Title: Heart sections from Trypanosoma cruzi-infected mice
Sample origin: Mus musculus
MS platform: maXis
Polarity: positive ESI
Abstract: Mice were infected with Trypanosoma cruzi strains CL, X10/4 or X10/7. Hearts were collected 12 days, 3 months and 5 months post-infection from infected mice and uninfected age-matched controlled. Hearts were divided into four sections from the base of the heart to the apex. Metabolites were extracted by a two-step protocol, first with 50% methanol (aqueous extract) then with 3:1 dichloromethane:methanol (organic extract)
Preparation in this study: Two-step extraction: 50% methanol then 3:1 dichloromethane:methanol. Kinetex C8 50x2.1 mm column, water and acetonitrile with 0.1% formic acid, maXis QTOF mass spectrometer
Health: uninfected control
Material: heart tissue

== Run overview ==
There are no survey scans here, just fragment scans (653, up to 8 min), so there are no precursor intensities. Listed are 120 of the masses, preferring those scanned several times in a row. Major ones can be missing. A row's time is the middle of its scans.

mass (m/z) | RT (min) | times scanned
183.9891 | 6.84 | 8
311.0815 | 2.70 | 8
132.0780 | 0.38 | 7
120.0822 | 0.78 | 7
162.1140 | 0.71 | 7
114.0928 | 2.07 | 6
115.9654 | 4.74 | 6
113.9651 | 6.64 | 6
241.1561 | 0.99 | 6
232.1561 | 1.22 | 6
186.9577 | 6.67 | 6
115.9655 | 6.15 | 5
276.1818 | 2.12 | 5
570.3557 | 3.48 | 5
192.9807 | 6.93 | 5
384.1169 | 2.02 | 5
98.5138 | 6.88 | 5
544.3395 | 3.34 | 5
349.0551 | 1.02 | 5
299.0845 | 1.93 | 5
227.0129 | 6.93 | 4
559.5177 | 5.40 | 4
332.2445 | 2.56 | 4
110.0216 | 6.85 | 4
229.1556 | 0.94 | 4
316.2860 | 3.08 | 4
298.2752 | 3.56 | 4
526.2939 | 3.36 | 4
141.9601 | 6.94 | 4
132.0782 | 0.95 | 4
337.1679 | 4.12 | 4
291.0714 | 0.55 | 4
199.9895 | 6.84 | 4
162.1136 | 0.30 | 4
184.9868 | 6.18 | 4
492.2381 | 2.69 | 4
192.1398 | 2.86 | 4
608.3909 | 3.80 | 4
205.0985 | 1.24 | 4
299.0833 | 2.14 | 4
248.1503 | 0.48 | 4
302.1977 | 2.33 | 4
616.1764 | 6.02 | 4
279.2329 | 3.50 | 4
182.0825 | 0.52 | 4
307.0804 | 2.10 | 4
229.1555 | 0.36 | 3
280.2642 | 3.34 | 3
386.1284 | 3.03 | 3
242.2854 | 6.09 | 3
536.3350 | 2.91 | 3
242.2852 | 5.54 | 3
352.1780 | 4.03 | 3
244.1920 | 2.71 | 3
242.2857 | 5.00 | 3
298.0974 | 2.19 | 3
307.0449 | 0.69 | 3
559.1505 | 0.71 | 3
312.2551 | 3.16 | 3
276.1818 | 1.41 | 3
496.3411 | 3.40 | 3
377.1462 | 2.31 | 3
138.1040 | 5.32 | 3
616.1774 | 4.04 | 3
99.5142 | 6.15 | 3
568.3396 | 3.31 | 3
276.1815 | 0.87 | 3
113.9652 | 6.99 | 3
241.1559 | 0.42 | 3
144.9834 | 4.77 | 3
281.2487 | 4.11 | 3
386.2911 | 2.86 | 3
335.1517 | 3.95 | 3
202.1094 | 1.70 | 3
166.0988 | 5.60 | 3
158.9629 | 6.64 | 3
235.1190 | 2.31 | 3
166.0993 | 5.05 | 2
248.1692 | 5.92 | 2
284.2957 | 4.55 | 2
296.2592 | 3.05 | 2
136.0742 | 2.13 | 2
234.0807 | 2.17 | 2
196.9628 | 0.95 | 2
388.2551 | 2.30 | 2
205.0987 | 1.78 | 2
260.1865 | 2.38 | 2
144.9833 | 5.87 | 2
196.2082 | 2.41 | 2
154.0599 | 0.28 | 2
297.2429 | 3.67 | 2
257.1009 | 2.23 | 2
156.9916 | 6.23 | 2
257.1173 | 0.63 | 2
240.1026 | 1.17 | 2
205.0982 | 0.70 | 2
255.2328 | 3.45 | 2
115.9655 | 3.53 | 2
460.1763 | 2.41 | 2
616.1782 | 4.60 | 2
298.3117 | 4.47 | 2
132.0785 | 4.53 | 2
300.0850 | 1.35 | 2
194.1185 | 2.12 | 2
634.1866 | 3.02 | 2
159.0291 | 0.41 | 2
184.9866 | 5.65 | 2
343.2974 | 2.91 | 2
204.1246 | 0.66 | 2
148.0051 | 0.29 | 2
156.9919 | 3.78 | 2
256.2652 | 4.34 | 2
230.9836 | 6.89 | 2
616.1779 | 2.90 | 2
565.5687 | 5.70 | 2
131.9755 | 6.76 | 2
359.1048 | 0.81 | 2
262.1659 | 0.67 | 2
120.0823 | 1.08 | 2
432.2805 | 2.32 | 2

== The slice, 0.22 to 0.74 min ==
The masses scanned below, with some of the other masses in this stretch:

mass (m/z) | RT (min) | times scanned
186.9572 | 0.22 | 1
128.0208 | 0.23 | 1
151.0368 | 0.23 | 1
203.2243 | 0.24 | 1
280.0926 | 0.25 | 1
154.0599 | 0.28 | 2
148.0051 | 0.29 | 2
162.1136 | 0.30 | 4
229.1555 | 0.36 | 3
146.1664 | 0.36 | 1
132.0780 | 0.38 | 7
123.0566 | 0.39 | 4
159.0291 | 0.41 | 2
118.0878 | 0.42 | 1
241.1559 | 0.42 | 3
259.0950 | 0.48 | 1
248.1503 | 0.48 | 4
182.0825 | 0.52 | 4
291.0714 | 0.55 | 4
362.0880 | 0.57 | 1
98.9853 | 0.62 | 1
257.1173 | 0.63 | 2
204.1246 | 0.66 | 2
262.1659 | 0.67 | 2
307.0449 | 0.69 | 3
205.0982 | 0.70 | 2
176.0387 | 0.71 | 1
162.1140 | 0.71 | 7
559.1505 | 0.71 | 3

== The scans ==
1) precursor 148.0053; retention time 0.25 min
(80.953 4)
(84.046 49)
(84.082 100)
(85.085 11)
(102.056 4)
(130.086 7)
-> Best ion formula, uncertain: C4H6NO3S+. A better scan would help confirm this. Much of the strong signal is not assigned to this ion.

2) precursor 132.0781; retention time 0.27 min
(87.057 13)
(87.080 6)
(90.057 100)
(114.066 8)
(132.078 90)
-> Likely Creatine, CN(CC(=O)O)C(=N)N (C4H9N3O2, [M+H]+). Class: Carboxylic acids and derivatives. A better scan would help confirm this.
Possible structures for C4H9N3O2 [M+H]+ (probability):
  Creatine, CN(CC(=O)O)C(=N)N (0.73)
  not listed (0.27)
Annotated peaks:
  87.057: C3H7N2O+ (CH3NO lost)
  90.057: C3H8NO2+ (CH2N2 lost)
  114.066: C4H8N3O+ (H2O lost)
  132.078: C4H10N3O2+ (precursor)

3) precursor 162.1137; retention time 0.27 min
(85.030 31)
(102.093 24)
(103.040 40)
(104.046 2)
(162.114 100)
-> Ion formula C7H16NO3+; adduct and structure open.
Annotated peaks:
  85.030: C4H5O2+
  102.093: C5H12NO+ (C2H4O2 lost)
  103.040: C4H7O3+ (C3H9N lost)
  162.114: C7H16NO3+ (precursor)

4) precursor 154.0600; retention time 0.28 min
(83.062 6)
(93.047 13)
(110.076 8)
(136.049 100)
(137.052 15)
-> Ion formula C6H8N3O2+; adduct and structure open. A better scan would help confirm this.

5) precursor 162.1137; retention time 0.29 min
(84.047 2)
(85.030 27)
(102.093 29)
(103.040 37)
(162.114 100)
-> Ion formula C7H16NO3+; adduct and structure open.
Annotated peaks:
  85.030: C4H5O2+
  102.093: C5H12NO+ (C2H4O2 lost)
  103.040: C4H7O3+ (C3H9N lost)
  162.114: C7H16NO3+ (precursor)

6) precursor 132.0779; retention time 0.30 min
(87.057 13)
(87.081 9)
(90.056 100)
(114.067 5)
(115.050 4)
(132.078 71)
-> Likely Creatine, CN(CC(=O)O)C(=N)N (C4H9N3O2, [M+H]+). Class: Carboxylic acids and derivatives.
Possible structures for C4H9N3O2 [M+H]+ (probability):
  Creatine, CN(CC(=O)O)C(=N)N (0.86)
  not listed (0.14)
Annotated peaks:
  87.057: C3H7N2O+ (CH3NO lost)
  90.056: C3H8NO2+ (CH2N2 lost)
  114.067: C4H8N3O+ (H2O lost)
  132.078: C4H10N3O2+ (precursor)

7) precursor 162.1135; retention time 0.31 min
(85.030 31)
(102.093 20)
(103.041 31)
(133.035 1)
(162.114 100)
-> Ion formula C7H16NO3+; adduct and structure open.
Annotated peaks:
  85.030: C4H5O2+
  102.093: C5H12NO+ (C2H4O2 lost)
  103.041: C4H7O3+ (C3H9N lost)
  162.114: C7H16NO3+ (precursor)

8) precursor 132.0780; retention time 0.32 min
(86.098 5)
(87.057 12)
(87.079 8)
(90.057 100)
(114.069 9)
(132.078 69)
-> Likely Creatine, CN(CC(=O)O)C(=N)N (C4H9N3O2, [M+H]+). A better scan would help confirm this.
Possible structures for C4H9N3O2 [M+H]+ (probability):
  Creatine, CN(CC(=O)O)C(=N)N (0.72)
  not listed (0.28)
Annotated peaks:
  87.057: C3H7N2O+ (CH3NO lost)
  90.057: C3H8NO2+ (CH2N2 lost)
  114.069: C4H8N3O+ (H2O lost)
  132.078: C4H10N3O2+ (precursor)

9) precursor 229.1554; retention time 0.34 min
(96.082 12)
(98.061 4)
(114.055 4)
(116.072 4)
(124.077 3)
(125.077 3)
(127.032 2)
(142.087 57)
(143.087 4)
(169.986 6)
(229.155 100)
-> [M]+ of C11H21N2O3; best candidate, uncertain: Tmap, CC(C(=O)N1CCCC1C(=O)[O-])[N+](C)(C)C.
Possible structures (probability):
  Tmap, CC(C(=O)N1CCCC1C(=O)[O-])[N+](C)(C)C as [M]+ (0.67)
  C[N+](C)(C)CCC(=O)N1CCCC1C(=O)O as [M]+ (in silico) (0.03)
  not listed (0.30)
Annotated peaks:
  96.082: C6H10N+
  98.061: C5H8NO+
  114.055: C5H8NO2+
  116.072: C5H10NO2+
  124.077: C7H10NO+
  142.087: C7H12NO2+ (C4H9NO lost)
  229.155: C11H21N2O3+ (precursor)

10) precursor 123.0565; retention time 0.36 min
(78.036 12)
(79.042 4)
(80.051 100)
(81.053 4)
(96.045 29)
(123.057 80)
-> Nicotinamide, NC(=O)c1cccnc1; C6H6N2O, [M+H]+. No standard was run.
Possible structures for C6H6N2O [M+H]+ (probability):
  Nicotinamide, NC(=O)c1cccnc1 (0.91)
  not listed (0.09)
Annotated peaks:
  78.036: C5H4N+ (CH3NO lost)
  80.051: C5H6N+ (HNCO lost)
  96.045: C5H6NO+ (HCN lost)
  123.057: C6H7N2O+ (precursor)

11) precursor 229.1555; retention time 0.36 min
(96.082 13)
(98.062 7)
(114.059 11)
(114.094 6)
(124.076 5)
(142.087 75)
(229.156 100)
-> [M]+ of C11H21N2O3; best candidate, uncertain: Tmap, CC(C(=O)N1CCCC1C(=O)[O-])[N+](C)(C)C.
Possible structures (probability):
  Tmap, CC(C(=O)N1CCCC1C(=O)[O-])[N+](C)(C)C as [M]+ (0.68)
  C[N+](C)(C)CCC(=O)N1CCCC1C(=O)O as [M]+ (in silico) (0.03)
  not listed (0.29)
Annotated peaks:
  96.082: C6H10N+
  98.062: C5H8NO+
  114.094: C6H12NO+
  124.076: C7H10NO+
  142.087: C7H12NO2+ (C4H9NO lost)
  229.156: C11H21N2O3+ (precursor)

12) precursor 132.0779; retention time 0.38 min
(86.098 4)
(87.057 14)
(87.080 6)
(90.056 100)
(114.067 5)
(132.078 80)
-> [M+H]+ of C4H9N3O2; best candidate, uncertain: Creatine, CN(CC(=O)O)C(=N)N. A better scan would help confirm this.
Possible structures for C4H9N3O2 [M+H]+ (probability):
  Creatine, CN(CC(=O)O)C(=N)N (0.68)
  not listed (0.32)
Annotated peaks:
  87.057: C3H7N2O+ (CH3NO lost)
  90.056: C3H8NO2+ (CH2N2 lost)
  114.067: C4H8N3O+ (H2O lost)
  132.078: C4H10N3O2+ (precursor)

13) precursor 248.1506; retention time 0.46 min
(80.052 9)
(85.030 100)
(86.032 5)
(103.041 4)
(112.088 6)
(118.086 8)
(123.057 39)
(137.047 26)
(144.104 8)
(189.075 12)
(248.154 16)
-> Lipid: CAR 4:0;O (C11H21NO5, [M+H]+).
Annotated peaks:
  80.052: C5H6N+
  85.030: C4H5O2+
  103.041: C4H7O3+
  118.086: C5H12NO2+
  137.047: C4H9O5+
  144.104: C7H14NO2+
  248.154: C11H22NO5+ (precursor)

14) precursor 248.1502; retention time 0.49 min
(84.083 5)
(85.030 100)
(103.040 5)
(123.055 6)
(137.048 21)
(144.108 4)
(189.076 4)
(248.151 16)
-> Best ion formula, uncertain: C11H22NO5+.
Annotated peaks:
  84.083: C5H10N+
  85.030: C4H5O2+
  103.040: C4H7O3+
  189.076: C8H13O5+ (C3H9N lost)
  248.151: C11H22NO5+ (precursor)

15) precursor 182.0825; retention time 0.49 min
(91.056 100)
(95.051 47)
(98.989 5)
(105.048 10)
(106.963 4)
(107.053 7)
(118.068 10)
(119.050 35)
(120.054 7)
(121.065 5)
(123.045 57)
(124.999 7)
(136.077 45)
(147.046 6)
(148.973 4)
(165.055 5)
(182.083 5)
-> Neutral formula C9H11NO3 ([M+H]+); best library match Tyrosine, SMILES NC(Cc1ccc(O)cc1)C(=O)O. Stereochemistry is not determined.
Annotated peaks:
  91.056: C7H7+ benzyl/tropylium
  95.051: C6H7O+ (*c1ccc(O)cc1)
  118.068: C8H8N+ (CH2O2 + H2O lost)
  119.050: C8H7O+ (CH5NO2 lost)
  121.065: C8H9O+ (CH3NO2 lost)
  123.045: C7H7O2+ (C2H5NO lost)
  136.077: C8H10NO+ tyrosine immonium
  147.046: C9H7O2+ (H2O + NH3 lost)
  165.055: C9H9O3+ (NH3 lost)
  182.083: C9H12NO3+ (precursor)

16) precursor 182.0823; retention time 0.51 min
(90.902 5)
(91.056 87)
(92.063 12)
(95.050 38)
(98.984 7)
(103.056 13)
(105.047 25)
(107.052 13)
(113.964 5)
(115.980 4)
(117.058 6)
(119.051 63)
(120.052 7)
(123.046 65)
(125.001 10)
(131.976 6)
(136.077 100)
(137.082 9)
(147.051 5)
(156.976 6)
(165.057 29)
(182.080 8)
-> Level 3: C9H11NO3 | [M+H]+ | Tyrosine or isomer | NC(Cc1ccc(O)cc1)C(=O)O.
Annotated peaks:
  91.056: C7H7+ (C2H5NO3 lost)
  95.050: C6H7O+ (C3H5NO2 lost)
  103.056: C8H7+ (CH5NO3 lost)
  119.051: C8H7O+ (CH5NO2 lost)
  123.046: C7H7O2+ (C2H5NO lost)
  136.077: C8H10NO+ (CH2O2 lost)
  165.057: C9H9O3+ (NH3 lost)

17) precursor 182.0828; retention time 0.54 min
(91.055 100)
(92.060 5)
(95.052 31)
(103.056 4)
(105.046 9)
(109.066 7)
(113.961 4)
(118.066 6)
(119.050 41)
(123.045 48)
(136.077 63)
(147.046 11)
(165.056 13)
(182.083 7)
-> Tyrosine, C9H11NO3, [M+H]+, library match (level 2). SMILES NC(Cc1ccc(O)cc1)C(=O)O.
Annotated peaks:
  91.055: C7H7+ benzyl/tropylium
  95.052: C6H7O+ (*c1ccc(O)cc1)
  103.056: C8H7+ (CH5NO3 lost)
  109.066: C7H9O+ (*Cc1ccc(O)cc1)
  118.066: C8H8N+ (CH2O2 + H2O lost)
  119.050: C8H7O+ (CH5NO2 lost)
  123.045: C7H7O2+ (C2H5NO lost)
  136.077: C8H10NO+ tyrosine immonium
  147.046: C9H7O2+ (H2O + NH3 lost)
  165.056: C9H9O3+ (NH3 lost)
  182.083: C9H12NO3+ (precursor)

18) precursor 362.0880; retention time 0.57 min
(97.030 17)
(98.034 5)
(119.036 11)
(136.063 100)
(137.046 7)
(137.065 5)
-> Likely formula C11H16N5O7P ([M+H]+, ion C11H17N5O7P+).
Annotated peaks:
  97.030: C5H5O2+

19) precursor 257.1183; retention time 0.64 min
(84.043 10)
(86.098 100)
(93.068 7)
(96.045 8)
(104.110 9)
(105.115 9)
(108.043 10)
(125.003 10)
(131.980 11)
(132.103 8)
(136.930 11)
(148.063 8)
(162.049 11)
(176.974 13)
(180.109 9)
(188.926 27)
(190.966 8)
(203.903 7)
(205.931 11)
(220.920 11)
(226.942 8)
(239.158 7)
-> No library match. Formula: undetermined. Small ions: 105.115 C3H13N4+, 86.098 C5H12N+. Possible markers: 86.098 (leucine or isoleucine immonium).

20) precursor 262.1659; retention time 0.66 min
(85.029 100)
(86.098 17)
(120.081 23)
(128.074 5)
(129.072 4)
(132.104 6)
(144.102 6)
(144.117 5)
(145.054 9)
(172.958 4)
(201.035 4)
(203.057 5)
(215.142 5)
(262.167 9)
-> Level 3: CAR 5:0;O | C12H23NO5 | [M+H]+.
Annotated peaks:
  85.029: C4H5O2+
  86.098: C5H12N+
  120.081: C8H10N+
  129.072: C10H9+
  132.104: C6H14NO2+
  144.102: C7H14NO2+
  262.167: C12H24NO5+ (precursor)

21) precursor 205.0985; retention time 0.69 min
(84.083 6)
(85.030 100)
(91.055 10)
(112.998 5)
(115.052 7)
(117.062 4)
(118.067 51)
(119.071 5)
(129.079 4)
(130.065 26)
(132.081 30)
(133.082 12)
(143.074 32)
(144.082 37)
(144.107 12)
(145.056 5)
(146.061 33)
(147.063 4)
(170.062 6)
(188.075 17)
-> Likely formula C11H12N2O2 ([M+H]+, ion C11H13N2O2+).
Annotated peaks:
  85.030: C4H5O2+
  91.055: C7H7+
  115.052: C4H7N2O2+ (C7H6 lost)
  118.067: C8H8N+ (C3H5NO2 lost)
  130.065: C9H8N+ (C2H5NO2 lost)
  132.081: C9H10N+ (C2H3NO2 lost)
  144.082: C10H10N+ (CH3NO2 lost)
  146.061: C9H8NO+ (C2H5NO lost)
  170.062: C11H8NO+ (H2O + NH3 lost)

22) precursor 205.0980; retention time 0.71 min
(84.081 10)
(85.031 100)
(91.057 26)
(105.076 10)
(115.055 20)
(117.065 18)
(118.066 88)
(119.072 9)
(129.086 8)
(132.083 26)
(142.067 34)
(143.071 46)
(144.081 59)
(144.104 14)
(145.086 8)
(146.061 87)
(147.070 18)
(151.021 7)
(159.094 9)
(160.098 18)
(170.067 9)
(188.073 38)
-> [M+H]+ of C11H12N2O2; best candidate, uncertain: Tryptophan, NC(Cc1c[nH]c2ccccc12)C(=O)O.
Possible structures for C11H12N2O2 [M+H]+ (probability):
  Tryptophan, NC(Cc1c[nH]c2ccccc12)C(=O)O (0.68)
  not listed (0.32)
Annotated peaks:
  84.081: C5H10N+
  85.031: C4H5O2+
  91.057: C7H7+
  115.055: C9H7+ (C2H6N2O2 lost)
  118.066: C8H8N+ (C3H5NO2 lost)
  132.083: C9H10N+ (C2H3NO2 lost)
  142.067: C10H8N+ (CH5NO2 lost)
  144.081: C10H10N+ (CH3NO2 lost)
  146.061: C9H8NO+ (C2H5NO lost)
  159.094: C10H11N2+ (CH2O2 lost)
  188.073: C11H10NO2+ (NH3 lost)

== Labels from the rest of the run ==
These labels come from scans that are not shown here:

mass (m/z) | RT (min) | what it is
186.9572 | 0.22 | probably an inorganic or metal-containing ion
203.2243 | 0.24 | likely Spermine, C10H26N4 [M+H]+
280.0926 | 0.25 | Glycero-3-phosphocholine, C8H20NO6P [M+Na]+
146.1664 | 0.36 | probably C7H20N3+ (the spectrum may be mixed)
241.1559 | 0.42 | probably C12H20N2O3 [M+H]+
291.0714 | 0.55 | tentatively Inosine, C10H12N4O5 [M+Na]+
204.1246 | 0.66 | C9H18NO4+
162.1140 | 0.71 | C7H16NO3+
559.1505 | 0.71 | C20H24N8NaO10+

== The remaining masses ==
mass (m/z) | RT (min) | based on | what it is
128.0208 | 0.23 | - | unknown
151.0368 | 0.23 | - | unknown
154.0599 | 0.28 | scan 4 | probably C6H8N3O2+
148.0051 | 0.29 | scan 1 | tentatively C4H6NO3S+ (the spectrum may be mixed)
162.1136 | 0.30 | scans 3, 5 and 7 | C7H16NO3+
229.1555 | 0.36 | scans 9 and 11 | tentatively Tmap, C11H21N2O3 [M]+
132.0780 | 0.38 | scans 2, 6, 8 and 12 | likely Creatine, C4H9N3O2 [M+H]+
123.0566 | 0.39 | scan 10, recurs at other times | Nicotinamide, C6H6N2O [M+H]+ (perhaps background, or a peak's tail)
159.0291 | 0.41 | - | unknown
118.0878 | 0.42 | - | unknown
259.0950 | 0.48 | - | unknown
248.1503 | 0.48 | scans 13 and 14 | CAR 4:0;O, C11H21NO5 [M+H]+
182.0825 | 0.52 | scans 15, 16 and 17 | putatively Tyrosine, C9H11NO3 [M+H]+
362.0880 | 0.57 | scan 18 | probably C11H16N5O7P [M+H]+
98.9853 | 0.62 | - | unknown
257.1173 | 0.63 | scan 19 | unknown
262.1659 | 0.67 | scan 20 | CAR 5:0;O, C12H23NO5 [M+H]+
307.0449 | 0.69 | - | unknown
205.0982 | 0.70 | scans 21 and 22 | tentatively Tryptophan, C11H12N2O2 [M+H]+
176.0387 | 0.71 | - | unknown